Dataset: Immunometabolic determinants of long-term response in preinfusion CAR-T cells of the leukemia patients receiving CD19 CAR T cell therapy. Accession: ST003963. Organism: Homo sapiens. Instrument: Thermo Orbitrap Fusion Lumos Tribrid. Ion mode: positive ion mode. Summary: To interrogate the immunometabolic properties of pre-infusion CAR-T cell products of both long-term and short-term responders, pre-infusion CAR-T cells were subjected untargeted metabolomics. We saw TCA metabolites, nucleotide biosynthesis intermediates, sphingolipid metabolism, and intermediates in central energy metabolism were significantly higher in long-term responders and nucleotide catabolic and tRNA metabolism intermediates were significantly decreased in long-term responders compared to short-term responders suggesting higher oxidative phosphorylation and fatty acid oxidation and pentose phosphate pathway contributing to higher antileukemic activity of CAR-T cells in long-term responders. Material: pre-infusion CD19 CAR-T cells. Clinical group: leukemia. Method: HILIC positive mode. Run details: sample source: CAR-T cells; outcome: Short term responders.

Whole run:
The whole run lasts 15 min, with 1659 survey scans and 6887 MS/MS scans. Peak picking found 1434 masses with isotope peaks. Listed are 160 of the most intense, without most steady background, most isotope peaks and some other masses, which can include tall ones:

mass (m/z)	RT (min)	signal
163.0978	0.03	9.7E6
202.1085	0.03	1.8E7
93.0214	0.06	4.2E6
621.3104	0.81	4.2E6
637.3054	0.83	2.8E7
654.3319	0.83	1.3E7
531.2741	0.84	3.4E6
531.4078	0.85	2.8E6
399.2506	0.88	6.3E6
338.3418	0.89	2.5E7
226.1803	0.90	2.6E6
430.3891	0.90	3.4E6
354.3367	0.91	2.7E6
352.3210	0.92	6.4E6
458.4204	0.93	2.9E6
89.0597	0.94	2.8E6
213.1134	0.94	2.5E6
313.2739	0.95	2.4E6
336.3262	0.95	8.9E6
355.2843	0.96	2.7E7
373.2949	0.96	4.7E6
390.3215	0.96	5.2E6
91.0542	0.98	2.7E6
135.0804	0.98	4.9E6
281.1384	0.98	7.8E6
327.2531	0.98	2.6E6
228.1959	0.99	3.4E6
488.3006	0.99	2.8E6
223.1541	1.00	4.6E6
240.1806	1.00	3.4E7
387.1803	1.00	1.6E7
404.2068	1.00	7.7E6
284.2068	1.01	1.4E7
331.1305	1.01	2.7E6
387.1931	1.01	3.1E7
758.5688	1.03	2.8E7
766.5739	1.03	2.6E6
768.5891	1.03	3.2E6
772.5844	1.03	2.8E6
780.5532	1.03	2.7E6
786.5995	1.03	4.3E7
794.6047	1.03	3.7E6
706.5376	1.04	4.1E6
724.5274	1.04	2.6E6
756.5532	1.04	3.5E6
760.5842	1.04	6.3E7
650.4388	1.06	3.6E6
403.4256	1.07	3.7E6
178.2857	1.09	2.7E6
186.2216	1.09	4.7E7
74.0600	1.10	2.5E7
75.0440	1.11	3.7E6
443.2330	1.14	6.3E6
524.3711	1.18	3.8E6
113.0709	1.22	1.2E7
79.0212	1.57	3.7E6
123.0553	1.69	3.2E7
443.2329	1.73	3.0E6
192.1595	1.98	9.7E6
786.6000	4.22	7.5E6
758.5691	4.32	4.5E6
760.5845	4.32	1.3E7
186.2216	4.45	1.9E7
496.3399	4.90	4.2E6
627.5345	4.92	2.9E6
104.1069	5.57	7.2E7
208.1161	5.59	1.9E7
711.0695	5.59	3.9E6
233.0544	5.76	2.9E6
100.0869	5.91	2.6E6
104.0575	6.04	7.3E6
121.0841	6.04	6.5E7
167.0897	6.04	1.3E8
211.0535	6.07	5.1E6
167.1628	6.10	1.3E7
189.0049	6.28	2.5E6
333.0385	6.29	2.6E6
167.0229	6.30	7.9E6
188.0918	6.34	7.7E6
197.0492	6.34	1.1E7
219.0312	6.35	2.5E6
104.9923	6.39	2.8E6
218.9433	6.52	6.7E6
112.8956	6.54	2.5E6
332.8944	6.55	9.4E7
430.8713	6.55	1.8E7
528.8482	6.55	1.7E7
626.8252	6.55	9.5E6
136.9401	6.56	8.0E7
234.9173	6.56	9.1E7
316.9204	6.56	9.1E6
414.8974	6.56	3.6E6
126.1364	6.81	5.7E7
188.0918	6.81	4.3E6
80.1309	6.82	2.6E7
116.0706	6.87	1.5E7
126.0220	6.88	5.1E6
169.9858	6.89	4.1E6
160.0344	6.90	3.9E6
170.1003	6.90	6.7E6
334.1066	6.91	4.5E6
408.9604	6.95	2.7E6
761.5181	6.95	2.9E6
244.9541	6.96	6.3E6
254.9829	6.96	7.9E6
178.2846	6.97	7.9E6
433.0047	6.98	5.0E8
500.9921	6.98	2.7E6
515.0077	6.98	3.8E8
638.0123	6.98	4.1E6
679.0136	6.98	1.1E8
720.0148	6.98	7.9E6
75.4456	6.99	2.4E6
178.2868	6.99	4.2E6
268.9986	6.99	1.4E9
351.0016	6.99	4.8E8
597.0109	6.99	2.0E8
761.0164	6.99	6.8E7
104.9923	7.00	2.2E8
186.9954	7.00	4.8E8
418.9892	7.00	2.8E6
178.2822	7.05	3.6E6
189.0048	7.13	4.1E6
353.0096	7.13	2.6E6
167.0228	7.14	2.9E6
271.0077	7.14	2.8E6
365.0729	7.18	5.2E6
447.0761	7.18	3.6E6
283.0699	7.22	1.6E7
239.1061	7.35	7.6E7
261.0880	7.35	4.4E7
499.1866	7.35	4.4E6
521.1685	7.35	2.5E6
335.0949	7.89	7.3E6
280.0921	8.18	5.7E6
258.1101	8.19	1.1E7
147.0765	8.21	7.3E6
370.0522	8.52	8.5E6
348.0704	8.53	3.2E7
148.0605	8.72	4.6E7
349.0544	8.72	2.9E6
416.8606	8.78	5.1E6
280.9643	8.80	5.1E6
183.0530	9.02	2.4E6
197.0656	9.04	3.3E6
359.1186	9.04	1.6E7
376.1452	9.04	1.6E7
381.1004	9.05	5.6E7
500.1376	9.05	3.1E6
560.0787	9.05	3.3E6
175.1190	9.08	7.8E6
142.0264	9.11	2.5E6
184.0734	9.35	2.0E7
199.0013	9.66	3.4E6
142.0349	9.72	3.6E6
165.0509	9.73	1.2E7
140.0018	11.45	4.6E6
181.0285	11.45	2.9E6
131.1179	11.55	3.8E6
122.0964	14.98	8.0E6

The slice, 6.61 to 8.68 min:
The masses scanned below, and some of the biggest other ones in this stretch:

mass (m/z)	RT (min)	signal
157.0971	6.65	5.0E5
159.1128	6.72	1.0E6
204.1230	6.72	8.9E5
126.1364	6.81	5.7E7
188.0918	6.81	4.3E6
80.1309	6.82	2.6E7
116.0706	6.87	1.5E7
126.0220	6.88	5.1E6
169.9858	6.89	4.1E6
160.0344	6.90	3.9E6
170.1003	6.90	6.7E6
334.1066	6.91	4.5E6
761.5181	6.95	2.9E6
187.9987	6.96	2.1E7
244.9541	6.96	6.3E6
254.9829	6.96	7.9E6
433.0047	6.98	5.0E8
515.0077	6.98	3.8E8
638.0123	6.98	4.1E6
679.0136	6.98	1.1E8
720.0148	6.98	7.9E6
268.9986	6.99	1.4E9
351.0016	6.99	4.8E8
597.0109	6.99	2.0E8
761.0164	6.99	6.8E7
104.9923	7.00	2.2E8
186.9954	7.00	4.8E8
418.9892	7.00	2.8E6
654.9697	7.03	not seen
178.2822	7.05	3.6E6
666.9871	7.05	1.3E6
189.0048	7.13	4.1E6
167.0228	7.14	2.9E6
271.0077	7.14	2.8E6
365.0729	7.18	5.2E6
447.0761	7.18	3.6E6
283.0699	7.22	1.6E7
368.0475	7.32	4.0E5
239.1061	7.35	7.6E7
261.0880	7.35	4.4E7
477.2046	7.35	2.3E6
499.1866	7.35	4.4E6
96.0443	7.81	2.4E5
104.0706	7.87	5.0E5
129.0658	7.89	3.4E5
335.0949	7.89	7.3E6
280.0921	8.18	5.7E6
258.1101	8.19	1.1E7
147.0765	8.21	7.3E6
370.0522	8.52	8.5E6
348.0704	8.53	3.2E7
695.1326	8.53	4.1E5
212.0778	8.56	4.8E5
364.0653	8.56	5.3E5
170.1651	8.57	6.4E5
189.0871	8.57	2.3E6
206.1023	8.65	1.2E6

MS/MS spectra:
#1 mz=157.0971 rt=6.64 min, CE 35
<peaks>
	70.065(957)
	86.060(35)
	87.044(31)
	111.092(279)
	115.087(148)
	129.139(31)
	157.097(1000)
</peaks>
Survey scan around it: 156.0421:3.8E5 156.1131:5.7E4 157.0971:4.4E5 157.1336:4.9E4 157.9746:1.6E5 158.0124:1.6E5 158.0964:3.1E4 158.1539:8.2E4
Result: Likely formula C7H12N2O2 ([M+H]+, ion C7H13N2O2+).
Peak formulas, by exact mass:
  m/z 70.065 C4H8N+ loss of C3H5NO2
  m/z 111.092 C6H11N2+ loss of CH2O2
  m/z 115.087 C5H11N2O+ loss of C2H2O
  m/z 157.097 C7H13N2O2+ precursor
Possible structures (probability):
  CC(=O)NC1CCCNC1=O as [M+H]+: 26%
  N-(1-formylpyrrolidin-2-yl)acetamide, CC(=O)NC1CCCN1C=O as [M+H]+: 5%
  N-Alpha-Acetyl-Ornithine, CC(=O)NC(CCCN)C(=O)O as [M+H-H2O]+: 3%
  not listed: 66%

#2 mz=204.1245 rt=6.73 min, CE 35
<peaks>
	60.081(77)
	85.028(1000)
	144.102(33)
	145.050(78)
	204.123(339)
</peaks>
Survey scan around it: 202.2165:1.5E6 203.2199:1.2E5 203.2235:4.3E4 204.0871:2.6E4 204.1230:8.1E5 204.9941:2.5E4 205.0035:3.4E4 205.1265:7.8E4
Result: Low-mass fragments fit 145.050 C6H9O4+, 85.028 C4H5O2+, 60.081 C3H10N+. Possible markers: 85.028 (the acylcarnitine marker). No formula scored well. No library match.

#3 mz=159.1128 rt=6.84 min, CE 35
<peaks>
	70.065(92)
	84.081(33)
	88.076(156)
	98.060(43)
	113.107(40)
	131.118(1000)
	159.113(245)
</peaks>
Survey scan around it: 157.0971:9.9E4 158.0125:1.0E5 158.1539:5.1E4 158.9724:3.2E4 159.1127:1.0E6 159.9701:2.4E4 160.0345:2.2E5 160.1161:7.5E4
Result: Composition C7H15N2O2+; not identified further.
Peak formulas, by exact mass:
  m/z 70.065 C4H8N+ loss of C3H7NO2
  m/z 88.076 C4H10NO+ loss of C3H5NO
  m/z 98.060 C5H8NO+ loss of C2H7NO
  m/z 131.118 C6H15N2O+ loss of CO
  m/z 159.113 C7H15N2O2+ precursor

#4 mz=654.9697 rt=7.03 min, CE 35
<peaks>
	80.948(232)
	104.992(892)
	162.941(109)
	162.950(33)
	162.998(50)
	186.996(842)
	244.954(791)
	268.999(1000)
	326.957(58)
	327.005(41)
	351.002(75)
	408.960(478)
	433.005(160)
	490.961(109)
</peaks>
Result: Likely salt cluster ion: C14H21O14ClNa9+.

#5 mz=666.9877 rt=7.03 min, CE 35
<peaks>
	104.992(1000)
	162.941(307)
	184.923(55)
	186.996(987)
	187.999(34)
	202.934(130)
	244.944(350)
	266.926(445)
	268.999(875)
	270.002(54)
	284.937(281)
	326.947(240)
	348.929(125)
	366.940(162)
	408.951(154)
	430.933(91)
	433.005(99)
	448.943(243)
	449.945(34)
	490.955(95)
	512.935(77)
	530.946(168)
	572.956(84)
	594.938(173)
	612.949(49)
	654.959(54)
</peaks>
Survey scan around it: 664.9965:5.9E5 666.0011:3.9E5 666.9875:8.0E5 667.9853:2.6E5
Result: Likely inorganic or metal-containing ion.

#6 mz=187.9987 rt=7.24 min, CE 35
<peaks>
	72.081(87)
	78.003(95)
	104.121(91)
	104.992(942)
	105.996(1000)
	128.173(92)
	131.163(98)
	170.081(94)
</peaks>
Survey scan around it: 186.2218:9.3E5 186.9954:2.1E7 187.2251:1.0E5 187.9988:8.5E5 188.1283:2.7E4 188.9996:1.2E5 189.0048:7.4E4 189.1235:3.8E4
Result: No formula scored well. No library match.

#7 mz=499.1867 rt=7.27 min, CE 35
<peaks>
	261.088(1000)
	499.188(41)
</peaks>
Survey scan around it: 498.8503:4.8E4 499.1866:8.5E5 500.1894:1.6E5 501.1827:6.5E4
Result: Best structure, with high confidence: 4-(2-Hydroxyethyl)-1-piperazineethanesulfonic acid, O=S(=O)(O)CCN1CCN(CCO)CC1 (C8H18N2O4S, [2M+Na]+). Another ion of the same compound would help confirm this.

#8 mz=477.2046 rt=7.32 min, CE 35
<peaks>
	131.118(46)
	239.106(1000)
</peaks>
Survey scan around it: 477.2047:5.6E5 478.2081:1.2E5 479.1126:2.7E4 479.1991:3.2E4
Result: Appears at about the same time as scan 7, and the two masses fit one molecule, C8H18N2O4S, as [2M+Na]+ there and [2M+H]+ here. So this ion is probably C16H37N4O8S2+.
Peak formulas, by exact mass:
  m/z 131.118 C6H15N2O+

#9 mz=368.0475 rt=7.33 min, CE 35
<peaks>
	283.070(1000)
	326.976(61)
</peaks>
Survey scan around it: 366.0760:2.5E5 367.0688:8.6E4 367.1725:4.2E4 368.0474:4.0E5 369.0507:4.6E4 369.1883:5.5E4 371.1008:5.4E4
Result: No formula scored well. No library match.

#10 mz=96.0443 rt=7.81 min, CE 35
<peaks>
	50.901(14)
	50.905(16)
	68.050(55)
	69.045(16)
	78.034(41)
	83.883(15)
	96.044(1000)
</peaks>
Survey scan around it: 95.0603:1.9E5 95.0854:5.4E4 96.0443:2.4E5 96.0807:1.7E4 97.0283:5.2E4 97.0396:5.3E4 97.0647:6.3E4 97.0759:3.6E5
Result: Ion formula probably C5H6NO+. A better scan would help confirm this.
Peak formulas, by exact mass:
  m/z 68.050 C4H6N+ loss of CO
  m/z 78.034 C5H4N+ loss of H2O
  m/z 96.044 C5H6NO+ precursor
Possible structures for C5H5NO [M+H]+ (probability):
  4-Pyridinol, O=c1cc[nH]cc1: 13%
  2-Pyridone, O=c1cccc[nH]1: 5%
  3-methylidene-1H-pyrrol-2-one, C=C1C=CNC1=O: 3%
  3-hydroxypyridine, Oc1cccnc1: 3%
  not listed: 76%

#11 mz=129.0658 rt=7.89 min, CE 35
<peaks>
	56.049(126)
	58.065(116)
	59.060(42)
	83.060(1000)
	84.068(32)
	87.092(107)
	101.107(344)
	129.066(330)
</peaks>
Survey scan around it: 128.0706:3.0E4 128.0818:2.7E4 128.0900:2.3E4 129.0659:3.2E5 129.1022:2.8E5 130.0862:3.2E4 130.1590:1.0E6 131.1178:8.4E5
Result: Composition C5H9N2O2+; not identified further.
Peak formulas, by exact mass:
  m/z 56.049 C3H6N+ loss of C2H3NO2
  m/z 58.065 C3H8N+ loss of C2HNO2
  m/z 59.060 C2H7N2+ loss of C3H2O2
  m/z 83.060 C4H7N2+ loss of CH2O2
  m/z 129.066 C5H9N2O2+ precursor

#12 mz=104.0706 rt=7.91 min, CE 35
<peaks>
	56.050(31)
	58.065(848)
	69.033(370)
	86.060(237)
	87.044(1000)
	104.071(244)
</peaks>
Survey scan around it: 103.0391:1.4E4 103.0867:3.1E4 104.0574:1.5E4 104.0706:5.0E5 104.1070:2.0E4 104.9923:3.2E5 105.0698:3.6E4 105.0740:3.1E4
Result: Composition C4H10NO2+; not identified further.
Peak formulas, by exact mass:
  m/z 58.065 C3H8N+ loss of CH2O2
  m/z 69.033 C4H5O+ loss of H2O + NH3
  m/z 86.060 C4H8NO+ loss of H2O
  m/z 87.044 C4H7O2+ loss of NH3
  m/z 104.071 C4H10NO2+ precursor

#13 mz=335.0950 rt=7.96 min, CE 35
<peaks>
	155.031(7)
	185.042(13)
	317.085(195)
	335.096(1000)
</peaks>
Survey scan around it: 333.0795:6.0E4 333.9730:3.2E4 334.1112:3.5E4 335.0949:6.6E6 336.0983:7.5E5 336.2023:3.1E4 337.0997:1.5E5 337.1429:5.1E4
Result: Likely formula C11H20O10 ([M+Na]+, ion C11H20NaO10+).
Peak formulas, by exact mass:
  m/z 185.042 C6H10NaO5+ loss of C5H10O5
  m/z 317.085 C11H18NaO9+ loss of H2O
  m/z 335.096 C11H20NaO10+ precursor
Possible structures for C11H20O10 [M+Na]+ (probability):
  Gaxilose, O=CC(O)C(O)C(CO)OC1OC(CO)C(O)C(O)C1O: 20%
  2-O-b-Galactopyranosyl-xylose, OCC1OC(OC2C(O)OCC(O)C2O)C(O)C(O)C1O: 11%
  Galactose-beta-1,4-xylose, OCC1OC(OC2COC(O)C(O)C2O)C(O)C(O)C1O: 9%
  beta-Gal-(1->3)-Ara, OCC1OC(OC2C(O)COC(O)C2O)C(O)C(O)C1O: 8%
  not listed: 52%

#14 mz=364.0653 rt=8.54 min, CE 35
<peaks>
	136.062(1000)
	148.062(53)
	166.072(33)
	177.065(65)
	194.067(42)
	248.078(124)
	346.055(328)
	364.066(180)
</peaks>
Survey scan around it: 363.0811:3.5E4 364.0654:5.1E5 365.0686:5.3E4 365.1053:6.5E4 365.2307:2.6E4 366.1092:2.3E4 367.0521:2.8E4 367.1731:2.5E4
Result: Likely formula C10H14N5O8P ([M+H]+, ion C10H15N5O8P+).
Peak formulas, by exact mass:
  m/z 136.062 C5H6N5+
  m/z 148.062 C6H6N5+
  m/z 194.067 C7H8N5O2+ loss of C3H7O6P
  m/z 346.055 C10H13N5O7P+ loss of H2O
  m/z 364.066 C10H15N5O8P+ precursor
Possible structures for C10H14N5O8P [M+H]+ (probability):
  Fosdenopterin, Nc1nc2c(c(=O)[nH]1)NC1C(N2)OC2COP(=O)(O)OC2C1(O)O: 7%
  Nc1ncnc2c1ncn2C1(O)OC(COP(=O)(O)O)C(O)C1O (in silico): 3%
  not listed: 90%

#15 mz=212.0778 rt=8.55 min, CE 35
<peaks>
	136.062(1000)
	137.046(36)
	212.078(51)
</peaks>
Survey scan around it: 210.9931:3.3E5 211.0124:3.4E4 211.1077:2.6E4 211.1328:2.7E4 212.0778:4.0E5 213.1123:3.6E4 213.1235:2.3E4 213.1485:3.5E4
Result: Likely formula C7H9N5O3 ([M+H]+, ion C7H10N5O3+).
Peak formulas, by exact mass:
  m/z 136.062 C5H6N5+ loss of C2H4O3
  m/z 212.078 C7H10N5O3+ precursor
Possible structures for C7H9N5O3 [M+H]+ (probability):
  2-(6-aminopurin-9-yl)ethane-1,1,2-triol, Nc1ncnc2c1ncn2C(O)C(O)O: 33%
  Nc1ncnc2c1ncn2C(O)(O)CO (in silico): 7%
  not listed: 60%

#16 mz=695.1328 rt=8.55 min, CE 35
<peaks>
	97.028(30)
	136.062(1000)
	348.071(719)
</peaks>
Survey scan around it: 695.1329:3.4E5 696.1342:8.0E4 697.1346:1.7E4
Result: Composition C20H29N10O14P2+; not identified further.
Peak formulas, by exact mass:
  m/z 136.062 C5H6N5+

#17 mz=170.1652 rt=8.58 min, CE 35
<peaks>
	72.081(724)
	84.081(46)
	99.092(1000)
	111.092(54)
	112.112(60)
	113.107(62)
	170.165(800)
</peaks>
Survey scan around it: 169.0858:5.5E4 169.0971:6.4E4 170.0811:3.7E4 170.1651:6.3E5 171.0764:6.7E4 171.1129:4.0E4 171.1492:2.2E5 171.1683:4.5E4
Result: Likely formula C9H19N3 ([M+H]+, ion C9H20N3+).
Peak formulas, by exact mass:
  m/z 72.081 C4H10N+ loss of C5H10N2
  m/z 84.081 C5H10N+ loss of C4H10N2
  m/z 99.092 C5H11N2+ loss of C4H9N
  m/z 111.092 C6H11N2+ loss of C3H9N
  m/z 112.112 C7H14N+ loss of C2H6N2
  m/z 113.107 C6H13N2+ loss of C3H7N
  m/z 170.165 C9H20N3+ precursor

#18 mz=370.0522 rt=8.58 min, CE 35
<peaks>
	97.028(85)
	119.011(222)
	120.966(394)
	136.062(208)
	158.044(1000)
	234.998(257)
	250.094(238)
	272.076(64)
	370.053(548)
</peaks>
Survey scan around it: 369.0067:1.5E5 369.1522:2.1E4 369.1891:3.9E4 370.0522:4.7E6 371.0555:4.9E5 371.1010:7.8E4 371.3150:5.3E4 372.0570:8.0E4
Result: C10H14N5O7P, seen as [M+Na]+. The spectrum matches adenosine 5'-monophosphate, Nc1ncnc2c1ncn2C1OC(COP(=O)(O)O)C(O)C1O (MSI level 2).
Peak formulas, by exact mass:
  m/z 97.028 C5H5O2+
  m/z 119.011 C5H4NaO2+
  m/z 136.062 C5H6N5+ protonated adenine
  m/z 370.053 C10H14N5NaO7P+ precursor

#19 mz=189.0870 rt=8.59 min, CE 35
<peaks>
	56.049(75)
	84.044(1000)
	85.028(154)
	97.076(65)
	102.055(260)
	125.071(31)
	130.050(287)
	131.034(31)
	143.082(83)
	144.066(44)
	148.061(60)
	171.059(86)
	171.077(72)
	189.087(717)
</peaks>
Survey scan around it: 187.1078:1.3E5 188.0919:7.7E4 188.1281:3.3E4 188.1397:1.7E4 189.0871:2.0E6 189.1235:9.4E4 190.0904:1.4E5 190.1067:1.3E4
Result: Likely formula C7H12N2O4 ([M+H]+, ion C7H13N2O4+).
Peak formulas, by exact mass:
  m/z 56.049 C3H6N+ loss of C4H7NO4
  m/z 84.044 C4H6NO+ loss of C3H7NO3
  m/z 85.028 C4H5O2+ loss of C3H8N2O2
  m/z 97.076 C5H9N2+ loss of C2H4O4
  m/z 102.055 C4H8NO2+ loss of C3H5NO2
  m/z 130.050 C5H8NO3+ loss of C2H5NO
  m/z 143.082 C6H11N2O2+ loss of CH2O2
  m/z 144.066 C6H10NO3+ loss of CH3NO
  m/z 148.061 C5H10NO4+ loss of C2H3N
  m/z 171.077 C7H11N2O3+ loss of H2O
  m/z 189.087 C7H13N2O4+ precursor
Possible structures for C7H12N2O4 [M+H]+ (probability):
  2-(1-aminoethylideneamino)pentanedioic acid, CC(N)=NC(CCC(=O)O)C(=O)O: 39%
  2-(ethyldiazenyl)pentanedioic acid, CCN=NC(CCC(=O)O)C(=O)O: 6%
  2-(methyliminomethylamino)pentanedioic acid, CN=CNC(CCC(=O)O)C(=O)O: 5%
  not listed: 50%

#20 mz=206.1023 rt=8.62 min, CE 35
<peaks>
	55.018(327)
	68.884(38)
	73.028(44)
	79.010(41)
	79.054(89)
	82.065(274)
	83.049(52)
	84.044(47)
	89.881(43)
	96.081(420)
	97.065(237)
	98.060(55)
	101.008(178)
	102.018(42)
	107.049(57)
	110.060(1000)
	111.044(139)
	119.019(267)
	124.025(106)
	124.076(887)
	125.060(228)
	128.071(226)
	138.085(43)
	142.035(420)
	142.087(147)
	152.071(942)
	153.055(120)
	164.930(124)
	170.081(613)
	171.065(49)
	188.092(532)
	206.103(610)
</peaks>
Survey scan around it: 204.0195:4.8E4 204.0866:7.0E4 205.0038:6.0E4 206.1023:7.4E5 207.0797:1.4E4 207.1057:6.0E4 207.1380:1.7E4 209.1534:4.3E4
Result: Likely formula C8H15NO5 ([M+H]+, ion C8H16NO5+).
Peak formulas, by exact mass:
  m/z 55.018 C3H3O+ loss of C5H13NO4
  m/z 73.028 C3H5O2+ loss of C5H11NO3
  m/z 79.054 C6H7+
  m/z 82.065 C5H8N+ loss of C3H8O5
  m/z 83.049 C5H7O+ loss of C3H9NO4
  m/z 84.044 C4H6NO+ loss of C4H10O4
  m/z 96.081 C6H10N+ loss of C2H6O5
  m/z 97.065 C6H9O+ loss of C2H7NO4
  m/z 98.060 C5H8NO+ loss of C3H8O4
  m/z 102.018 C3H4NO3+ loss of C5H12O2
  m/z 107.049 C7H7O+
  m/z 110.060 C6H8NO+
  m/z 111.044 C6H7O2+
  m/z 124.025 C2H6NO5+ loss of C6H10
  m/z 124.076 C7H10NO+
  m/z 125.060 C7H9O2+
  m/z 128.071 C6H10NO2+ loss of C2H6O3
  m/z 142.087 C7H12NO2+ loss of CH2O2 + H2O
  m/z 152.071 C8H10NO2+ loss of 3 H2O
  m/z 153.055 C8H9O3+ loss of 2 H2O + NH3
  m/z 170.081 C8H12NO3+ loss of 2 H2O
  m/z 171.065 C8H11O4+ loss of H2O + NH3
  m/z 188.092 C8H14NO4+ loss of H2O
  m/z 206.103 C8H16NO5+ precursor
Possible structures for C8H15NO5 [M+H]+ (probability):
  NC(CCC(=O)O)C(O)CCC(=O)O (in silico): 6%
  3-amino-4-hydroxyoctanedioic acid, NC(CC(=O)O)C(O)CCCC(=O)O: 3%
  NC(CCCC(=O)O)C(O)CC(=O)O (in silico): 3%
  not listed: 88%

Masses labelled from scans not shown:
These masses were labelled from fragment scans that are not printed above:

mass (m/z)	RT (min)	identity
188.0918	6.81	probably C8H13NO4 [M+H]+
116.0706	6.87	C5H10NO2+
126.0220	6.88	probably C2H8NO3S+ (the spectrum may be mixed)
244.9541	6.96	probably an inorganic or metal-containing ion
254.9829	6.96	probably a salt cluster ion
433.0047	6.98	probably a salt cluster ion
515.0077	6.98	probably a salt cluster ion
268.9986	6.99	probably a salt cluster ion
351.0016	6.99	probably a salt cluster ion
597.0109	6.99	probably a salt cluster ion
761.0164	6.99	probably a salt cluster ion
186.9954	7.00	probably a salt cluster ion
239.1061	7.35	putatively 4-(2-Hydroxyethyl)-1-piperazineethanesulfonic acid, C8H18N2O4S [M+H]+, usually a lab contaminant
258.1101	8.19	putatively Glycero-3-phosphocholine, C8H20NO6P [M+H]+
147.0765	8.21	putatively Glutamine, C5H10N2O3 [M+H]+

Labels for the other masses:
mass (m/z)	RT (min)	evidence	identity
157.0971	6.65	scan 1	probably C7H12N2O2 [M+H]+
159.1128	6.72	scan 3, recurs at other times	C7H15N2O2+ (perhaps background, or a peak's tail)
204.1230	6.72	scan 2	unassigned
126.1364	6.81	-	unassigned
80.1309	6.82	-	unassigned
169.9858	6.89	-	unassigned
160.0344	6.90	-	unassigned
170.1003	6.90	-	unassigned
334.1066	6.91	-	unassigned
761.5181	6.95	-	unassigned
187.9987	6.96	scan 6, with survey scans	probably an isotope peak of 186.9954
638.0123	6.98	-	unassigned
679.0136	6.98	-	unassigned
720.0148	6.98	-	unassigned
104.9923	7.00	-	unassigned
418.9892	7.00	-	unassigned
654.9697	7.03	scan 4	probably a salt cluster ion (not in the survey scan, so doubtful)
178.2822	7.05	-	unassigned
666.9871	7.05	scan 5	probably an inorganic or metal-containing ion
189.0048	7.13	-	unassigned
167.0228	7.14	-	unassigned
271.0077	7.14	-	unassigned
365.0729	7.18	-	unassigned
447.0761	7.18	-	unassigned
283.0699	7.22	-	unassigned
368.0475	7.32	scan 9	unassigned
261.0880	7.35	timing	probably [M+Na]+ of the molecule that gives 239.1061 (C8H18N2O4S), usually a lab contaminant
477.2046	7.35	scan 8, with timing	probably [2M+H]+ of the molecule that gives 239.1061 (C8H18N2O4S), usually a lab contaminant
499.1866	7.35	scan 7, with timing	probably [2M+Na]+ of the molecule that gives 239.1061 (C8H18N2O4S), usually a lab contaminant
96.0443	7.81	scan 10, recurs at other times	tentatively C5H6NO+ (perhaps background, or a peak's tail)
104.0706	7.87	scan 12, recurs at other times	C4H10NO2+ (perhaps background, or a peak's tail)
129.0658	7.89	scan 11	C5H9N2O2+
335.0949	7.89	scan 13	probably C11H20O10 [M+Na]+
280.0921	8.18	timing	probably [M+Na]+ of the molecule that gives 258.1101 (putatively Glycero-3-phosphocholine)
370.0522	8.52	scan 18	putatively adenosine 5'-monophosphate, C10H14N5O7P [M+Na]+
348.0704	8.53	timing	probably [M+H]+ of the molecule that gives 370.0522 (putatively adenosine 5'-monophosphate)
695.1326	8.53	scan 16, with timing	probably [2M+H]+ of the molecule that gives 370.0522 (putatively adenosine 5'-monophosphate)
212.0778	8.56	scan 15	probably C7H9N5O3 [M+H]+
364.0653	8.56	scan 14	probably C10H14N5O8P [M+H]+
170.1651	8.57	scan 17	probably C9H19N3 [M+H]+
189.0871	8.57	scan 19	probably C7H12N2O4 [M+H]+
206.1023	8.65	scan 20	probably C8H15NO5 [M+H]+

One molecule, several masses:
- At 7.35 min, 4 masses probably come from one molecule, putatively 4-(2-Hydroxyethyl)-1-piperazineethanesulfonic acid (C8H18N2O4S), usually a lab contaminant: 239.1061 [M+H]+, 261.0880 [M+Na]+, 477.2046 [2M+H]+ and 499.1866 [2M+Na]+.
- At 8.19 min, 2 masses probably come from one molecule, putatively Glycero-3-phosphocholine (C8H20NO6P): 258.1101 [M+H]+ and 280.0921 [M+Na]+.
- At 8.52 min, 3 masses probably come from one molecule, putatively adenosine 5'-monophosphate (C10H14N5O7P): 370.0522 [M+Na]+, 348.0704 [M+H]+ and 695.1326 [2M+H]+.